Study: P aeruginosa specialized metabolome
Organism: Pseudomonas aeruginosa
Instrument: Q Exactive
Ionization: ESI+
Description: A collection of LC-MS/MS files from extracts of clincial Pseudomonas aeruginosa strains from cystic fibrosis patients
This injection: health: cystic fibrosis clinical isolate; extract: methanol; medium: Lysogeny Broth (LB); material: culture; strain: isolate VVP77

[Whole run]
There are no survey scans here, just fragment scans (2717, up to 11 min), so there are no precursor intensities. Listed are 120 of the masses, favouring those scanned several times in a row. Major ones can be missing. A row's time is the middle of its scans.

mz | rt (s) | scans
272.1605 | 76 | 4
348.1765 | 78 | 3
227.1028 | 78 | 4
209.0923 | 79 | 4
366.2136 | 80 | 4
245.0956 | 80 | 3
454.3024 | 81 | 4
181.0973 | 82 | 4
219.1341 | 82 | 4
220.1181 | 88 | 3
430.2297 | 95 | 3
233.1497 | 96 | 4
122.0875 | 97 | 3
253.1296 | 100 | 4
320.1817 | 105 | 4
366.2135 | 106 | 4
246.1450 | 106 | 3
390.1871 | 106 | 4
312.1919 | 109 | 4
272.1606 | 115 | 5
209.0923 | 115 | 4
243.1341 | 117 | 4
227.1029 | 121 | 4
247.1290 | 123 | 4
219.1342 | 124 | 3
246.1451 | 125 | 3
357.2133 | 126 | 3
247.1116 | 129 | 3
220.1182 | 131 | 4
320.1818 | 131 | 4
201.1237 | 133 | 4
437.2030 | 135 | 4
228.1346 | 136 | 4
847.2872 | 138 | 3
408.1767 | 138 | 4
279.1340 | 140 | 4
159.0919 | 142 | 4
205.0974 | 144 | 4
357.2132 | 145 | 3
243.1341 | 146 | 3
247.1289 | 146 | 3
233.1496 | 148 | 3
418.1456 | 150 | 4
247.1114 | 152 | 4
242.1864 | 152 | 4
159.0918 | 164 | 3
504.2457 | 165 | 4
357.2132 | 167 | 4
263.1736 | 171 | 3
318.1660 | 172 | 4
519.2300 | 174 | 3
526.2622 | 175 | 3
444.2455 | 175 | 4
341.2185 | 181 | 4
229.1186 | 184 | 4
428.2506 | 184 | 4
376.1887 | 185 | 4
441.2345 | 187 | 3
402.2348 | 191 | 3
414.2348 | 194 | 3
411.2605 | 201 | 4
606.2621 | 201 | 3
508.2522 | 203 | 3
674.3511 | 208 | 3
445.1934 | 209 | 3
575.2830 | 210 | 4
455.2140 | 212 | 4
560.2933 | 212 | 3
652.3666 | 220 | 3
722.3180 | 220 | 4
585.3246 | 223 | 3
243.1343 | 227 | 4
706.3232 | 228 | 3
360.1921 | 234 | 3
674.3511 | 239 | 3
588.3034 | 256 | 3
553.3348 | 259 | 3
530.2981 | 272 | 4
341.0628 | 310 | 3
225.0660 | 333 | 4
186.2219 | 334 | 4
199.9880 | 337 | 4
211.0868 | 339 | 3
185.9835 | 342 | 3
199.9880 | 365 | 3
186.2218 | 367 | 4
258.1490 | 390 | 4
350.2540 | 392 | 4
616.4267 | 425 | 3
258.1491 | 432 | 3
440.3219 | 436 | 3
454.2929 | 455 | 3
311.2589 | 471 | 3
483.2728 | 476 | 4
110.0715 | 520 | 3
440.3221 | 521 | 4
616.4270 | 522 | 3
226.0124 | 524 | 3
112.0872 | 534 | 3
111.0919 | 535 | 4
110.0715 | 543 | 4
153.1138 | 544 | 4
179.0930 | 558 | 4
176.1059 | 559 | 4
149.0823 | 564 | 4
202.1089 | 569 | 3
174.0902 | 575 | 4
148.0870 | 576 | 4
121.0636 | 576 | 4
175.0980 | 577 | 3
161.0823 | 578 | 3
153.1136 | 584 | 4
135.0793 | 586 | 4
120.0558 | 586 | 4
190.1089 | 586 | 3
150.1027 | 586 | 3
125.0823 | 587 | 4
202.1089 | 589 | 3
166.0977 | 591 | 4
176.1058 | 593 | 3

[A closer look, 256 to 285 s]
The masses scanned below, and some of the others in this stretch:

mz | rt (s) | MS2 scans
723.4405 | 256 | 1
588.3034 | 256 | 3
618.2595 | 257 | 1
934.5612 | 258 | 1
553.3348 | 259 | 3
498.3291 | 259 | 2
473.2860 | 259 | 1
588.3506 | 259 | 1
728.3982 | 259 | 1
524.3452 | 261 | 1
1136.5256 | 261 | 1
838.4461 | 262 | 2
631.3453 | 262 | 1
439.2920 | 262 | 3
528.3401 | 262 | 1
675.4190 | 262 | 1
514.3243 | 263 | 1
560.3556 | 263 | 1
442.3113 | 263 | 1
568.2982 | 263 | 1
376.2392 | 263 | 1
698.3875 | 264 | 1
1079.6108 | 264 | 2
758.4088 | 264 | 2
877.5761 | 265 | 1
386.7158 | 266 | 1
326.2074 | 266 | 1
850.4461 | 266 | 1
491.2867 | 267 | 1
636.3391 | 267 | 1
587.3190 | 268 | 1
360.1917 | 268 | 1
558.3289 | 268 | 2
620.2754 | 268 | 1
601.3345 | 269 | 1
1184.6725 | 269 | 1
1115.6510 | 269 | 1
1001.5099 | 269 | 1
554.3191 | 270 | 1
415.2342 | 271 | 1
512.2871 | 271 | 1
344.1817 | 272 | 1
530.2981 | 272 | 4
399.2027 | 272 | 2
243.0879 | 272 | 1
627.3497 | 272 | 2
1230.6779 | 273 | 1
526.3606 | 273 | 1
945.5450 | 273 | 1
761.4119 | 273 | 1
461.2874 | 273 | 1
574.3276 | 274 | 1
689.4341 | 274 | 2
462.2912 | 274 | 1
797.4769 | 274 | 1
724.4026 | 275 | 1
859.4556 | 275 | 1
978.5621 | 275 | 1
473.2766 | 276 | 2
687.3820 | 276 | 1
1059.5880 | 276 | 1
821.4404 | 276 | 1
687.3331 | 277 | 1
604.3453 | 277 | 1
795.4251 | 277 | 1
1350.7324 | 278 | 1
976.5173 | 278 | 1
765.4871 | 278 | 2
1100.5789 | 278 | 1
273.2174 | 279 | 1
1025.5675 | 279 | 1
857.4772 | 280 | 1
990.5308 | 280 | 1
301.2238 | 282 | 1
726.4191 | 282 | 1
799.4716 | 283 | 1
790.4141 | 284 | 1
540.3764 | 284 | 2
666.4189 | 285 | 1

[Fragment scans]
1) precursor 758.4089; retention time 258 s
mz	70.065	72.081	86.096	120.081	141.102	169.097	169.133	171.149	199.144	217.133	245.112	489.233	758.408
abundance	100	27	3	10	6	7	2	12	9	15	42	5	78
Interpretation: Ion C37H56N7O10+, likely [M+H]+ of C37H55N7O10; structure open. Class: Carboxylic acids and derivatives.
Chance of each structure for C37H55N7O10 [M+H]+: CC(NC(=O)C(NC(=O)C(N)C(C)C)C(C)C)C(=O)N1CCCC1C(=O)NC(Cc1ccccc1)C(=O)N1CCCC1C(=O)NC(CCC(=O)O)C(=O)O (in silico): 0.12 | not listed: 0.88
Peak formulas, by exact mass: 758.408 C37H56N7O10+ precursor | 245.112 C8H15N5O4+• | 217.133 C13H17N2O+ | 199.144 C10H19N2O2+ | 171.149 C9H19N2O+ | 169.097 C8H13N2O2+ | 141.102 C7H13N2O+ | 120.081 C8H10N+ | 72.081 C4H10N+ | 70.065 C4H8N+

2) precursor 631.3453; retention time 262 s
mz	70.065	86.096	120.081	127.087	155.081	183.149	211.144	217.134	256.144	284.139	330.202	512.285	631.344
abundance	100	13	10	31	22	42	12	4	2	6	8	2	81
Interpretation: Ion formula C31H47N6O8+; adduct and structure open. Class: Polypeptides.
Peak formulas, by exact mass: 631.344 C31H47N6O8+ precursor | 330.202 C15H28N3O5+ | 284.139 C16H18N3O2+ | 217.134 C13H17N2O+ | 211.144 C11H19N2O2+ | 183.149 C10H19N2O+ | 155.081 C7H11N2O2+ | 127.087 C6H11N2O+ | 120.081 C8H10N+ | 86.096 C5H12N+ | 70.065 C4H8N+

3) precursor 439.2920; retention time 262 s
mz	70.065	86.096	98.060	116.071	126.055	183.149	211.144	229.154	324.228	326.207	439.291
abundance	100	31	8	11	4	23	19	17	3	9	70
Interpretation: Ion C22H39N4O5+, likely [M+H]+ of C22H38N4O5; structure open. Class: Polypeptides.
Chance of each structure for C22H38N4O5 [M+H]+: CC(C)CC(N)C(=O)N1CCCC1C(=O)N1CCCC1C(=O)NC(CC(C)C)C(=O)O: 0.04 | CCC(C)C(NC(=O)C1CCCN1C(=O)C1CCCN1C(=O)C(N)CC(C)C)C(=O)O (in silico): 0.04 | CCC(C)C(N)C(=O)N1CCCC1C(=O)N1CCCC1C(=O)NC(C(=O)O)C(C)CC (in silico): 0.03 | CCC(C)C(N)C(=O)N1CCCC1C(=O)N1CCCC1C(=O)NC(CC(C)C)C(=O)O (in silico): 0.03 | not listed: 0.86
Peak formulas, by exact mass: 439.291 C22H39N4O5+ precursor | 326.207 C16H28N3O4+ | 229.154 C11H21N2O3+ | 211.144 C11H19N2O2+ | 183.149 C10H19N2O+ | 126.055 C6H8NO2+ | 116.071 C5H10NO2+ | 98.060 C5H8NO+ | 86.096 C5H12N+ | 70.065 C4H8N+

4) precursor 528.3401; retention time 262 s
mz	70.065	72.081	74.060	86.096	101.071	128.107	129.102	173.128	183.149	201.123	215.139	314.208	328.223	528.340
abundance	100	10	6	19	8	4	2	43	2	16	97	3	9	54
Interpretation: Ion C25H46N5O7+, likely [M+H]+ of C25H45N5O7; structure open. Class: Polypeptides.
Peak formulas, by exact mass: 528.340 C25H46N5O7+ precursor | 328.223 C16H30N3O4+ | 215.139 C10H19N2O3+ | 201.123 C9H17N2O3+ | 173.128 C8H17N2O2+ | 101.071 C4H9N2O+ | 86.096 C5H12N+ | 74.060 C3H8NO+ | 72.081 C4H10N+ | 70.065 C4H8N+

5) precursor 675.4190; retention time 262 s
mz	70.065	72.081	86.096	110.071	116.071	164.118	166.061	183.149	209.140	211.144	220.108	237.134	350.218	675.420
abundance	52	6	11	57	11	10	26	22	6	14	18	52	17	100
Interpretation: Ion C33H55N8O7+, likely [M+H]+ of C33H54N8O7; structure open. Class: Polypeptides.
Peak formulas, by exact mass: 675.420 C33H55N8O7+ precursor | 237.134 C11H17N4O2+ | 220.108 C11H14N3O2+ | 211.144 C11H19N2O2+ | 209.140 C10H17N4O+ | 183.149 C10H19N2O+ | 166.061 C7H8N3O2+ | 164.118 C9H14N3+ | 116.071 C5H10NO2+ | 110.071 C5H8N3+ | 86.096 C5H12N+ | 72.081 C4H10N+ | 70.065 C4H8N+

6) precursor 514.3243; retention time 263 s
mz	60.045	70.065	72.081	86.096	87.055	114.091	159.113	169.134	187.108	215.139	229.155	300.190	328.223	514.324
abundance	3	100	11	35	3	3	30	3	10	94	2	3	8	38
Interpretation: Ion C24H44N5O7+, likely [M+H]+ of C24H43N5O7; structure open. Class: Polypeptides.
Peak formulas, by exact mass: 514.324 C24H44N5O7+ precursor | 328.223 C16H30N3O4+ | 215.139 C10H19N2O3+ | 187.108 C8H15N2O3+ | 159.113 C7H15N2O2+ | 86.096 C5H12N+ | 72.081 C4H10N+ | 70.065 C4H8N+

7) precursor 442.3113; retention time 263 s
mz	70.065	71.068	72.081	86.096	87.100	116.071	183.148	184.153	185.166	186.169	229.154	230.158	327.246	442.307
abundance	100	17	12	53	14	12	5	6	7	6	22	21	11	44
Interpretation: Tentative composition C22H41N4O5+. What was isolated is the M+1 isotope of that ion.

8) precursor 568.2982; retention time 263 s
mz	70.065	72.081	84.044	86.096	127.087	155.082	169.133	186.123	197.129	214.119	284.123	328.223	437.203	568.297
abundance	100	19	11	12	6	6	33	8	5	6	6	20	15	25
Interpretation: Ion C26H42N5O9+, likely [M+H]+ of C26H41N5O9; structure open. Class: Polypeptides.
Chance of each structure for C26H41N5O9 [M+H]+: CC(C)CC(NC(=O)C(NC(=O)C1CCCN1C(=O)C(CCC(=O)O)NC(=O)C1CCC(=O)N1)C(C)C)C(=O)O (in silico): 0.12 | not listed: 0.88
Peak formulas, by exact mass: 568.297 C26H42N5O9+ precursor | 437.203 C20H29N4O7+ | 328.223 C16H30N3O4+ | 284.123 C12H18N3O5+ | 214.119 C9H16N3O3+ | 197.129 C10H17N2O2+ | 186.123 C8H16N3O2+ | 169.133 C9H17N2O+ | 155.082 C7H11N2O2+ | 127.087 C6H11N2O+ | 86.096 C5H12N+ | 84.044 C4H6NO+ | 72.081 C4H10N+ | 70.065 C4H8N+

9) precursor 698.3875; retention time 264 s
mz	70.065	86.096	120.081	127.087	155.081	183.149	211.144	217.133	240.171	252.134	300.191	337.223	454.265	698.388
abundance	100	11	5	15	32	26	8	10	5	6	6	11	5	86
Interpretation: Ranked ion formulas (unconfirmed): C34H56N3O12+, score 0.11. Small ions: 155.081 C7H11N2O2+, 127.087 C6H11N2O+, 120.081 C8H10N+, 86.096 C5H12N+, 70.065 C4H8N+. Commonly read as 70.065 (proline immonium), though other structures fit.

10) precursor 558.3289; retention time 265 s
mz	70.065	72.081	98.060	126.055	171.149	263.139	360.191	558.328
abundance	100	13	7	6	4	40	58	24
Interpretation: Likely CC(C)C(N)C(=O)NC(C(=O)N1CCCC1C(=O)N1CCCC1C(=O)NC(Cc1ccccc1)C(=O)O)C(C)C or a close isomer (C29H43N5O6, [M+H]+). Class: Polypeptides.
Peak formulas, by exact mass: 558.328 C29H44N5O6+ precursor | 360.191 C19H26N3O4+ | 263.139 C14H19N2O3+ | 126.055 C6H8NO2+ | 98.060 C5H8NO+ | 72.081 C4H10N+ | 70.065 C4H8N+

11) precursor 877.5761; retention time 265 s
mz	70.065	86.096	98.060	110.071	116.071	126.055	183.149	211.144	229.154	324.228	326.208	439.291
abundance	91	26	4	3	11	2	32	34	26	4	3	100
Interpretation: Appears at about the same time as scan 3, and together they fit one molecule, C22H38N4O5, as [M+H]+ there and [2M+H]+ here. That would make the ion C44H77N8O10+.
Peak formulas, by exact mass: 324.228 C17H30N3O3+ | 229.154 C11H21N2O3+ | 211.144 C11H19N2O2+ | 183.149 C10H19N2O+ | 116.071 C5H10NO2+ | 86.096 C5H12N+ | 70.065 C4H8N+

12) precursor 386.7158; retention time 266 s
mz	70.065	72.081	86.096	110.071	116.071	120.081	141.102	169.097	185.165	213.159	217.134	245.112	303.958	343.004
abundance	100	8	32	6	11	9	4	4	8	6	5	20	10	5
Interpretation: Small ions: 120.081 C8H10N+, 116.071 C5H10NO2+, 110.071 C5H8N3+, 86.096 C5H12N+, 72.081 C4H10N+, 70.065 C4H8N+. Commonly read as 86.096 (leucine or isoleucine immonium), 70.065 (proline immonium), though other structures fit.

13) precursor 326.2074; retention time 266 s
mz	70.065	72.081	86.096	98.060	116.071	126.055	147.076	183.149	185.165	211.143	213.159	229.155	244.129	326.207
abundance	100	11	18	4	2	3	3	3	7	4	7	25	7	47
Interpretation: Ion formula C16H28N3O4+; adduct and structure open.
Peak formulas, by exact mass: 326.207 C16H28N3O4+ precursor | 244.129 C10H18N3O4+ loss of C6H10 | 229.155 C11H21N2O3+ loss of C5H7NO | 213.159 C11H21N2O2+ | 185.165 C10H21N2O+ | 98.060 C5H8NO+ | 86.096 C5H12N+ | 72.081 C4H10N+ | 70.065 C4H8N+

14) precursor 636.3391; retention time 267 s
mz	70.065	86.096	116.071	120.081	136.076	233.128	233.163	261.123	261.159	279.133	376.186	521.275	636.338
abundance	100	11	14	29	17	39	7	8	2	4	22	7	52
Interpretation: Ion C34H46N5O7+, likely [M+H]+ of C34H45N5O7; structure open.
Chance of each structure for C34H45N5O7 [M+H]+: CCC(C)C(NC(=O)C(N)Cc1ccccc1)C(=O)N1CCCC1C(=O)NC(Cc1ccc(O)cc1)C(=O)N1CCCC1C(=O)O (in silico): 0.07 | CC(C)CC(NC(=O)C(N)Cc1ccccc1)C(=O)N1CCCC1C(=O)NC(Cc1ccc(O)cc1)C(=O)N1CCCC1C(=O)O (in silico): 0.03 | not listed: 0.90
Peak formulas, by exact mass: 636.338 C34H46N5O7+ precursor | 521.275 C29H37N4O5+ | 376.186 C19H26N3O5+ | 261.123 C14H17N2O3+ | 233.128 C13H17N2O2+ | 136.076 C8H10NO+ | 120.081 C8H10N+ | 116.071 C5H10NO2+ | 86.096 C5H12N+ | 70.065 C4H8N+

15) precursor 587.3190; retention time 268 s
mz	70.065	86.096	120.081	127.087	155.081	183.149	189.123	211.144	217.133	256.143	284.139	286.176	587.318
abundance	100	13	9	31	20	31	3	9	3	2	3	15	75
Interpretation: Ion formula C29H43N6O7+; adduct and structure open. Class: Polypeptides.
Peak formulas, by exact mass: 587.318 C29H43N6O7+ precursor | 286.176 C13H24N3O4+ | 211.144 C11H19N2O2+ | 183.149 C10H19N2O+ | 155.081 C7H11N2O2+ | 127.087 C6H11N2O+ | 120.081 C8H10N+ | 86.096 C5H12N+ | 70.065 C4H8N+

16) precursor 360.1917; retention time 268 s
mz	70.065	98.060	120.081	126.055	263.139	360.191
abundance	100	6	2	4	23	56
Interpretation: Ion formula C19H26N3O4+; adduct and structure open. Class: Polypeptides.
Peak formulas, by exact mass: 360.191 C19H26N3O4+ precursor | 263.139 C14H19N2O3+ loss of C5H7NO | 98.060 C5H8NO+ | 70.065 C4H8N+

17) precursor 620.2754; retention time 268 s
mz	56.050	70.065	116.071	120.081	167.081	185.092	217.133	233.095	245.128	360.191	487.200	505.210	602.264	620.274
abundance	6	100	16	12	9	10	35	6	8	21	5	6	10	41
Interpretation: Ion C29H42N5O8S+, likely [M+H]+ of C29H41N5O8S; structure open. Class: Polypeptides.
Chance of each structure for C29H41N5O8S [M+H]+: CSCCC(NC(=O)C(N)CCC(=O)O)C(=O)N1CCCC1C(=O)NC(Cc1ccccc1)C(=O)N1CCCC1C(=O)O (in silico): 0.23 | not listed: 0.77
Peak formulas, by exact mass: 620.274 C29H42N5O8S+ precursor | 602.264 C29H40N5O7S+ loss of H2O | 505.210 C24H33N4O6S+ | 487.200 C24H31N4O5S+ | 245.128 C14H17N2O2+ | 217.133 C13H17N2O+ | 185.092 C8H13N2O3+ | 167.081 C8H11N2O2+ | 120.081 C8H10N+ | 116.071 C5H10NO2+ | 70.065 C4H8N+ | 56.050 C3H6N+

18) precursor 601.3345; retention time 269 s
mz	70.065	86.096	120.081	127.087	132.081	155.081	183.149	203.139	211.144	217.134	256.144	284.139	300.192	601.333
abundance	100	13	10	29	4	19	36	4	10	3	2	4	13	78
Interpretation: Ion formula C30H45N6O7+; adduct and structure open. Class: Polypeptides.
Peak formulas, by exact mass: 601.333 C30H45N6O7+ precursor | 300.192 C14H26N3O4+ | 284.139 C16H18N3O2+ | 211.144 C11H19N2O2+ | 203.139 C9H19N2O3+ | 183.149 C10H19N2O+ | 155.081 C7H11N2O2+ | 127.087 C6H11N2O+ | 120.081 C8H10N+ | 86.096 C5H12N+ | 70.065 C4H8N+

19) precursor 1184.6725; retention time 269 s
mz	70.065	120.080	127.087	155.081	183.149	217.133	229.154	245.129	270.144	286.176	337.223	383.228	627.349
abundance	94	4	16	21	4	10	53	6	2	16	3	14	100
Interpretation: Small ions: 155.081 C7H11N2O2+, 127.087 C6H11N2O+, 70.065 C4H8N+. Commonly read as 70.065 (proline immonium), though other structures fit.

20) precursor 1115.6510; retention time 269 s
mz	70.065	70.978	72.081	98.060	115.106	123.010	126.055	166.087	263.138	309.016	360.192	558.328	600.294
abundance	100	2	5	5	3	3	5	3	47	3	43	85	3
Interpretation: Elutes with scan 10, and together they fit one molecule, C29H43N5O6, as [M+H]+ there and [2M+H]+ here. That would make the ion C58H87N10O12+.
Peak formulas, by exact mass: 360.192 C19H26N3O4+ | 263.138 C14H19N2O3+ | 126.055 C6H8NO2+ | 98.060 C5H8NO+ | 72.081 C4H10N+ | 70.065 C4H8N+

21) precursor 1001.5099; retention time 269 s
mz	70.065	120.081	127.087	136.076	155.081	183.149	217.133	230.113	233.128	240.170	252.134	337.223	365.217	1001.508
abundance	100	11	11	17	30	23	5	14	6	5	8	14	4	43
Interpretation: Tentatively CCC(C)C(NC(=O)C1CCCN1C(=O)CNC(=O)C1CCCN1C(=O)C(Cc1ccccc1)NC(=O)C1CCCN1C(=O)C(N)Cc1ccc(O)cc1)C(=O)N1CCCC1C(=O)NC(CC(N)=O)C(=O)O or a related isomer (C50H68N10O12, [M+H]+).
Chance of each structure for C50H68N10O12 [M+H]+: CCC(C)C(NC(=O)C1CCCN1C(=O)CNC(=O)C1CCCN1C(=O)C(Cc1ccccc1)NC(=O)C1CCCN1C(=O)C(N)Cc1ccc(O)cc1)C(=O)N1CCCC1C(=O)NC(CC(N)=O)C(=O)O: 0.41 | not listed: 0.59
Peak formulas, by exact mass: 1001.508 C50H69N10O12+ precursor | 252.134 C12H18N3O3+ | 240.170 C12H22N3O2+ | 233.128 C13H17N2O2+ | 230.113 C9H16N3O4+ | 217.133 C13H17N2O+ | 183.149 C10H19N2O+ | 155.081 C7H11N2O2+ | 136.076 C8H10NO+ | 127.087 C6H11N2O+ | 120.081 C8H10N+ | 70.065 C4H8N+

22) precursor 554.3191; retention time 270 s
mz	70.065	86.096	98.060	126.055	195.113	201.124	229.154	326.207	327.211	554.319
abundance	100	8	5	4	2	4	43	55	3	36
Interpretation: Ion C26H44N5O8+, likely [M+H]+ of C26H43N5O8; structure open. Class: Polypeptides.
Chance of each structure for C26H43N5O8 [M+H]+: CCC(C)C(NC(=O)C1CCCN1C(=O)C1CCCN1C(=O)C(NC(=O)C(N)CC(=O)O)C(C)CC)C(=O)O (in silico): 0.11 | not listed: 0.89
Peak formulas, by exact mass: 554.319 C26H44N5O8+ precursor | 326.207 C16H28N3O4+ | 229.154 C11H21N2O3+ | 126.055 C6H8NO2+ | 98.060 C5H8NO+ | 86.096 C5H12N+ | 70.065 C4H8N+

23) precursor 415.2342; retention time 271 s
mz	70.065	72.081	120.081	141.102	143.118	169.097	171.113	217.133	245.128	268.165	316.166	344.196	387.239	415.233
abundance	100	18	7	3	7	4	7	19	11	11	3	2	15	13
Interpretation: Ion C22H31N4O4+, likely [M+H]+ of C22H30N4O4; structure open. Class: Carboxylic acids and derivatives.
Chance of each structure for C22H30N4O4 [M+H]+: CC1NC(=O)C(C(C)C)NC(=O)C(Cc2ccccc2)NC(=O)C2CCCN2C1=O (in silico): 0.06 | CC1NC(=O)C2CCCN2C(=O)C(Cc2ccccc2)NC(=O)C(C(C)C)NC1=O (in silico): 0.06 | not listed: 0.88
Peak formulas, by exact mass: 415.233 C22H31N4O4+ precursor | 387.239 C21H31N4O3+ loss of CO | 268.165 C13H22N3O3+ | 245.128 C14H17N2O2+ | 217.133 C13H17N2O+ | 171.113 C8H15N2O2+ | 143.118 C7H15N2O+ | 120.081 C8H10N+ | 72.081 C4H10N+ | 70.065 C4H8N+

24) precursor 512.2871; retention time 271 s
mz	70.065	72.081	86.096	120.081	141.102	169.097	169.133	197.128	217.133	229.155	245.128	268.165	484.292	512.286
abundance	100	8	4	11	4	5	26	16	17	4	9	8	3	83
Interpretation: Ion C27H38N5O5+, likely [M+H]+ of C27H37N5O5; structure open. Class: Carboxylic acids and derivatives.
Chance of each structure for C27H37N5O5 [M+H]+: CC1NC(=O)C(C(C)C)NC(=O)C2CCCN2C(=O)C(Cc2ccccc2)NC(=O)C2CCCN2C1=O (in silico): 0.15 | not listed: 0.85
Peak formulas, by exact mass: 512.286 C27H38N5O5+ precursor | 268.165 C13H22N3O3+ | 245.128 C14H17N2O2+ | 229.155 C11H21N2O3+ | 217.133 C13H17N2O+ | 197.128 C10H17N2O2+ | 169.133 C9H17N2O+ | 169.097 C8H13N2O2+ | 120.081 C8H10N+ | 86.096 C5H12N+ | 72.081 C4H10N+ | 70.065 C4H8N+

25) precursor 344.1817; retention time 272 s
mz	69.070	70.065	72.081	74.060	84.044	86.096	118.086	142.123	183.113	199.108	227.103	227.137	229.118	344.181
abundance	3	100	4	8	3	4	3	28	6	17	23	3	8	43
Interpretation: Ion formula C15H26N3O6+; adduct and structure open.
Peak formulas, by exact mass: 344.181 C15H26N3O6+ precursor | 229.118 C10H17N2O4+ | 227.103 C10H15N2O4+ | 199.108 C9H15N2O3+ | 183.113 C9H15N2O2+ | 142.123 C8H16NO+ | 86.096 C5H12N+ | 74.060 C3H8NO+ | 72.081 C4H10N+ | 70.065 C4H8N+

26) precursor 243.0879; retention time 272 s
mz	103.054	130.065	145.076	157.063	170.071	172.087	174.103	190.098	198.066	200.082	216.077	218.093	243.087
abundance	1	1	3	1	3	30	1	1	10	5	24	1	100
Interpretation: Putatively lumichrome (C12H10N4O2, [M+H]+): Cc1cc2nc3[nH]c(=O)[nH]c(=O)c3nc2cc1C. Class: Organoheterocyclic compounds > Pteridines and derivatives.
Peak formulas, by exact mass: 243.087 C12H11N4O2+ precursor | 216.077 C11H10N3O2+ loss of HCN | 200.082 C11H10N3O+ loss of HNCO | 198.066 C11H8N3O+ loss of CH3NO | 172.087 C10H10N3+ loss of C2HNO2 | 170.071 C10H8N3+ loss of C2H3NO2 | 145.076 C9H9N2+ loss of C3H2N2O2 | 130.065 C9H8N+ | 103.054 C8H7+

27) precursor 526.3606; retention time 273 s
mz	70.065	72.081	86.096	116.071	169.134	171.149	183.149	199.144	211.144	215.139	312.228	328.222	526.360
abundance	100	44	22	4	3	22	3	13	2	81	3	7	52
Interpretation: Ion C26H48N5O6+, likely [M+H]+ of C26H47N5O6; structure open. Class: Polypeptides.
Peak formulas, by exact mass: 526.360 C26H48N5O6+ precursor | 328.222 C16H30N3O4+ | 215.139 C10H19N2O3+ | 199.144 C10H19N2O2+ | 171.149 C9H19N2O+ | 86.096 C5H12N+ | 72.081 C4H10N+ | 70.065 C4H8N+

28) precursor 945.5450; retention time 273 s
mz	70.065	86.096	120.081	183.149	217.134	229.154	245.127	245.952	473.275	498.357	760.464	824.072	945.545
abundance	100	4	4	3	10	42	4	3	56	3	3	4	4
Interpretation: Ion C50H73N8O10+, likely [2M+H]+ of C25H36N4O5; structure open. Class: Polypeptides. Another ion of the same compound would help confirm this.
Peak formulas, by exact mass: 945.545 C50H73N8O10+ precursor | 229.154 C11H21N2O3+ | 217.134 C13H17N2O+ | 70.065 C4H8N+

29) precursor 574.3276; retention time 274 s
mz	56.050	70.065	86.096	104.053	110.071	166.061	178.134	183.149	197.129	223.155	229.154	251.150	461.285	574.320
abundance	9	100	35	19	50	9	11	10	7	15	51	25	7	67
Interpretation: Small ions: 110.071 C5H8N3+, 86.096 C5H12N+, 70.065 C4H8N+, 56.050 C3H6N+. Commonly read as 110.071 (histidine immonium), 86.096 (leucine or isoleucine immonium), 70.065 (proline immonium), though other structures fit.

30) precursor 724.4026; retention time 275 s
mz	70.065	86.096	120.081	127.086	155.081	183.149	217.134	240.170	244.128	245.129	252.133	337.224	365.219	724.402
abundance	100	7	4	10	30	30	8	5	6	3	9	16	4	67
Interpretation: Ion formula C37H54N7O8+; adduct and structure open. Class: Polypeptides.
Peak formulas, by exact mass: 724.402 C37H54N7O8+ precursor | 337.224 C17H29N4O3+ | 252.133 C12H18N3O3+ | 240.170 C12H22N3O2+ | 217.134 C13H17N2O+ | 183.149 C10H19N2O+ | 155.081 C7H11N2O2+ | 127.086 C6H11N2O+ | 120.081 C8H10N+ | 86.096 C5H12N+ | 70.065 C4H8N+

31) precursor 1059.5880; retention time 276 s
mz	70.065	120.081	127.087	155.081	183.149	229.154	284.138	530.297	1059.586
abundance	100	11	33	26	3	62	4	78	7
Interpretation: Ion formula C54H79N10O12+; adduct and structure open. Class: Polypeptides.
Peak formulas, by exact mass: 1059.586 C54H79N10O12+ precursor | 229.154 C11H21N2O3+ | 155.081 C7H11N2O2+ | 127.087 C6H11N2O+ | 120.081 C8H10N+ | 70.065 C4H8N+

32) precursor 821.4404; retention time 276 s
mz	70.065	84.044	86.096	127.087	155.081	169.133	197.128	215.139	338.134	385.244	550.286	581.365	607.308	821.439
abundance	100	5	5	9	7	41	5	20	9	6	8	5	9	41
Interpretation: Ion C38H61N8O12+, likely [M+H]+ of C38H60N8O12; structure open. Class: Polypeptides.
Chance of each structure for C38H60N8O12 [M+H]+: CC(C)CC(NC(=O)C(NC(=O)C1CCCN1C(=O)C(CCC(=O)O)NC(=O)C1CCC(=O)N1)C(C)C)C(=O)NCC(=O)N1CCCC1C(=O)NC(C(=O)O)C(C)C (in silico): 0.19 | not listed: 0.81
Peak formulas, by exact mass: 821.439 C38H61N8O12+ precursor | 607.308 C28H43N6O9+ | 338.134 C15H20N3O6+ | 215.139 C10H19N2O3+ | 197.128 C10H17N2O2+ | 169.133 C9H17N2O+ | 155.081 C7H11N2O2+ | 127.087 C6H11N2O+ | 86.096 C5H12N+ | 84.044 C4H6NO+ | 70.065 C4H8N+

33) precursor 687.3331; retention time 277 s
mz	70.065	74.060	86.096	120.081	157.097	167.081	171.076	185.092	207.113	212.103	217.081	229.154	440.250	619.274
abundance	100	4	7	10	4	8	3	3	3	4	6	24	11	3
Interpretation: Tentative composition C28H47N8O12+.
Peak formulas, by exact mass: 229.154 C11H21N2O3+ | 217.081 C8H13N2O5+ | 212.103 C9H14N3O3+ | 167.081 C8H11N2O2+ | 120.081 C8H10N+ | 86.096 C5H12N+ | 70.065 C4H8N+

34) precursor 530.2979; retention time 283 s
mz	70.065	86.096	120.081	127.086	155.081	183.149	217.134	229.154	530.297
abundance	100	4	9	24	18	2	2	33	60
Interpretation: Tentatively CCC(C)C(NC(=O)C1CCCN1C(=O)CNC(=O)C1CCCN1C(=O)C(N)Cc1ccccc1)C(=O)O or a related isomer (C27H39N5O6, [M+H]+). Class: Polypeptides.
Chance of each structure for C27H39N5O6 [M+H]+: CCC(C)C(NC(=O)C1CCCN1C(=O)CNC(=O)C1CCCN1C(=O)C(N)Cc1ccccc1)C(=O)O: 0.40 | CC(C)CC(NC(=O)C1CCCN1C(=O)CNC(=O)C1CCCN1C(=O)C(N)Cc1ccccc1)C(=O)O (in silico): 0.04 | not listed: 0.56
Peak formulas, by exact mass: 530.297 C27H40N5O6+ precursor | 229.154 C11H21N2O3+ | 155.081 C7H11N2O2+ | 127.086 C6H11N2O+ | 120.081 C8H10N+ | 70.065 C4H8N+

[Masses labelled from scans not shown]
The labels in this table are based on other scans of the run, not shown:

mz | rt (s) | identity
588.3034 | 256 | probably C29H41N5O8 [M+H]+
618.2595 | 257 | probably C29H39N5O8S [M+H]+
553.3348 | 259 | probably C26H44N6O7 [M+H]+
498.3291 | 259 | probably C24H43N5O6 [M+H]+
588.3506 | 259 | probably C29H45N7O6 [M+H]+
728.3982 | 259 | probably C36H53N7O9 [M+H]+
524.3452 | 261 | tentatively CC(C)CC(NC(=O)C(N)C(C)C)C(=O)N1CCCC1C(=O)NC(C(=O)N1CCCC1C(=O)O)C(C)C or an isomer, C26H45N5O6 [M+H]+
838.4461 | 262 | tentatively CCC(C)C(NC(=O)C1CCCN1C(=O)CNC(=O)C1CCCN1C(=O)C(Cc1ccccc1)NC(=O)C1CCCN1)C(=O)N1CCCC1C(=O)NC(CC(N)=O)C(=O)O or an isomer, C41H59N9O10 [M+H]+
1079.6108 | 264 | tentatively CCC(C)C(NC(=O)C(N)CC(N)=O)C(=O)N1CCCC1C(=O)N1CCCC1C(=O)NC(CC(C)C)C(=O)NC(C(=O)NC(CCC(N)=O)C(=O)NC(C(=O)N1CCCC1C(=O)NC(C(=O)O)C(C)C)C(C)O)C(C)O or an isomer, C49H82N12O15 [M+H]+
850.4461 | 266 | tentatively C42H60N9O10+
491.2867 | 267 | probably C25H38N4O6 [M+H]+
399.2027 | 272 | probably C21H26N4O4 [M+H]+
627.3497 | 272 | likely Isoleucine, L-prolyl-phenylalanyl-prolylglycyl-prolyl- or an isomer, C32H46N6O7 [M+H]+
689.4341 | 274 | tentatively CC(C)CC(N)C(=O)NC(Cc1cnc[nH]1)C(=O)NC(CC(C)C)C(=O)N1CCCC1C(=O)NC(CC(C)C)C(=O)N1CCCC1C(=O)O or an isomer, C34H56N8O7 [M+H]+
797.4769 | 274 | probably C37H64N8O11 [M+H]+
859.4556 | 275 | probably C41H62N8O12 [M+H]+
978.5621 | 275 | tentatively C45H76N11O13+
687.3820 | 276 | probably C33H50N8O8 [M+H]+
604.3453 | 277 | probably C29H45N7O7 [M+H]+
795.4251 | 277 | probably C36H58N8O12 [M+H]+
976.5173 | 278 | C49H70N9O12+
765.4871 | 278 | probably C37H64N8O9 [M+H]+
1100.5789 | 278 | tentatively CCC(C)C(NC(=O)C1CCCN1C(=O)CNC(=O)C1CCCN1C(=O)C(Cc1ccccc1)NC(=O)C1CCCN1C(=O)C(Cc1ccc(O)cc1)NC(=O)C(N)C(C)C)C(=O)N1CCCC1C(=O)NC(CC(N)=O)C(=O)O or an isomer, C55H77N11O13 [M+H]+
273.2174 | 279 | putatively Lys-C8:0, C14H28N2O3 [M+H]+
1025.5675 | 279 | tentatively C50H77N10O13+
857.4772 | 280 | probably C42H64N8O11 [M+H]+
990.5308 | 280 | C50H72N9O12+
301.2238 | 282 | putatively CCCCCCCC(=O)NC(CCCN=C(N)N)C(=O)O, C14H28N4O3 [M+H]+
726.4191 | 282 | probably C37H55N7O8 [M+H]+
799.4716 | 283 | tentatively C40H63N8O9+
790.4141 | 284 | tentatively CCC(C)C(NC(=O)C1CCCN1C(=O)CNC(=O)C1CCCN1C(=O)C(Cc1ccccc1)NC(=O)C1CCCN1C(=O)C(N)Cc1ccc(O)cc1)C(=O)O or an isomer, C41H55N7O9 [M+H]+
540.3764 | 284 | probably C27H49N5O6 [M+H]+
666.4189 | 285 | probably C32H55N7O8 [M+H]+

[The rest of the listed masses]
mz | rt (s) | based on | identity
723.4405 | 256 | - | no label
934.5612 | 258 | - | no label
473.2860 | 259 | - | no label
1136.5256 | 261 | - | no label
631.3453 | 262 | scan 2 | C31H47N6O8+
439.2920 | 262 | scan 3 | probably C22H38N4O5 [M+H]+
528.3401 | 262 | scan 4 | probably C25H45N5O7 [M+H]+
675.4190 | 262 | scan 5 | probably C33H54N8O7 [M+H]+
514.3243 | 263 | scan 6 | probably C24H43N5O7 [M+H]+
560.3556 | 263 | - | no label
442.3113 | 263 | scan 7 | perhaps an isotope peak of C22H41N4O5+
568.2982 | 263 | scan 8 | probably C26H41N5O9 [M+H]+
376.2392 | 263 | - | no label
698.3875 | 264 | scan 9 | no label
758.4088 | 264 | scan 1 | probably C37H55N7O10 [M+H]+
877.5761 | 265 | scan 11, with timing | probably [2M+H]+ of the molecule that gives 439.2920 (C22H38N4O5)
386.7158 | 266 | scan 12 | no label
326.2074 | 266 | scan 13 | C16H28N3O4+
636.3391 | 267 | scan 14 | probably C34H45N5O7 [M+H]+
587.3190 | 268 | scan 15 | C29H43N6O7+
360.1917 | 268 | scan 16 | C19H26N3O4+
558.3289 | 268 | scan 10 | likely CC(C)C(N)C(=O)NC(C(=O)N1CCCC1C(=O)N1CCCC1C(=O)NC(Cc1ccccc1)C(=O)O)C(C)C or an isomer, C29H43N5O6 [M+H]+
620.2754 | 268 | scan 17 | probably C29H41N5O8S [M+H]+
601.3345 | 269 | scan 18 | C30H45N6O7+
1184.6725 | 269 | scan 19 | no label
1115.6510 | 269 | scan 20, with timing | probably [2M+H]+ of the molecule that gives 558.3289 (C29H43N5O6)
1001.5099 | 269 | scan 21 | tentatively CCC(C)C(NC(=O)C1CCCN1C(=O)CNC(=O)C1CCCN1C(=O)C(Cc1ccccc1)NC(=O)C1CCCN1C(=O)C(N)Cc1ccc(O)cc1)C(=O)N1CCCC1C(=O)NC(CC(N)=O)C(=O)O or an isomer, C50H68N10O12 [M+H]+
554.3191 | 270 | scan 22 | probably C26H43N5O8 [M+H]+
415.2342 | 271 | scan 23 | probably C22H30N4O4 [M+H]+
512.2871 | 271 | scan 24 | probably C27H37N5O5 [M+H]+
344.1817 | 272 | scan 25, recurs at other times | C15H26N3O6+ (perhaps background, or a peak's tail)
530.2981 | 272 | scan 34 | tentatively CCC(C)C(NC(=O)C1CCCN1C(=O)CNC(=O)C1CCCN1C(=O)C(N)Cc1ccccc1)C(=O)O or an isomer, C27H39N5O6 [M+H]+
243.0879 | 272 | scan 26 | putatively lumichrome, C12H10N4O2 [M+H]+
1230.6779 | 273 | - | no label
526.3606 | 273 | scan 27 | probably C26H47N5O6 [M+H]+
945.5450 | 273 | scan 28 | probably C25H36N4O5 [2M+H]+
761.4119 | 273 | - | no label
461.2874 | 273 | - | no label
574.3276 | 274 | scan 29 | no label
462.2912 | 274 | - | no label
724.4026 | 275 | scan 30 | C37H54N7O8+
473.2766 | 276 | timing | probably [M+H]+ of the molecule that gives 945.5450 (C25H36N4O5)
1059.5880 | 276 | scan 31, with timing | probably [2M+H]+ of the molecule that gives 530.2981 (C27H39N5O6)
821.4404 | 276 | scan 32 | probably C38H60N8O12 [M+H]+
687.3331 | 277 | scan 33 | tentatively C28H47N8O12+
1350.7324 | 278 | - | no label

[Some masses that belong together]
- At 262 s, 2 masses probably come from one molecule, C22H38N4O5: 439.2920 [M+H]+ and 877.5761 [2M+H]+.
- At 268 s, 2 masses probably come from one molecule, likely CC(C)C(N)C(=O)NC(C(=O)N1CCCC1C(=O)N1CCCC1C(=O)NC(Cc1ccccc1)C(=O)O)C(C)C or an isomer (C29H43N5O6): 558.3289 [M+H]+ and 1115.6510 [2M+H]+.
- At 272 s, 2 masses probably come from one molecule, tentatively CCC(C)C(NC(=O)C1CCCN1C(=O)CNC(=O)C1CCCN1C(=O)C(N)Cc1ccccc1)C(=O)O or an isomer (C27H39N5O6): 530.2981 [M+H]+ and 1059.5880 [2M+H]+.
- At 273 s, 2 masses probably come from one molecule, C25H36N4O5: 945.5450 [2M+H]+ and 473.2766 [M+H]+.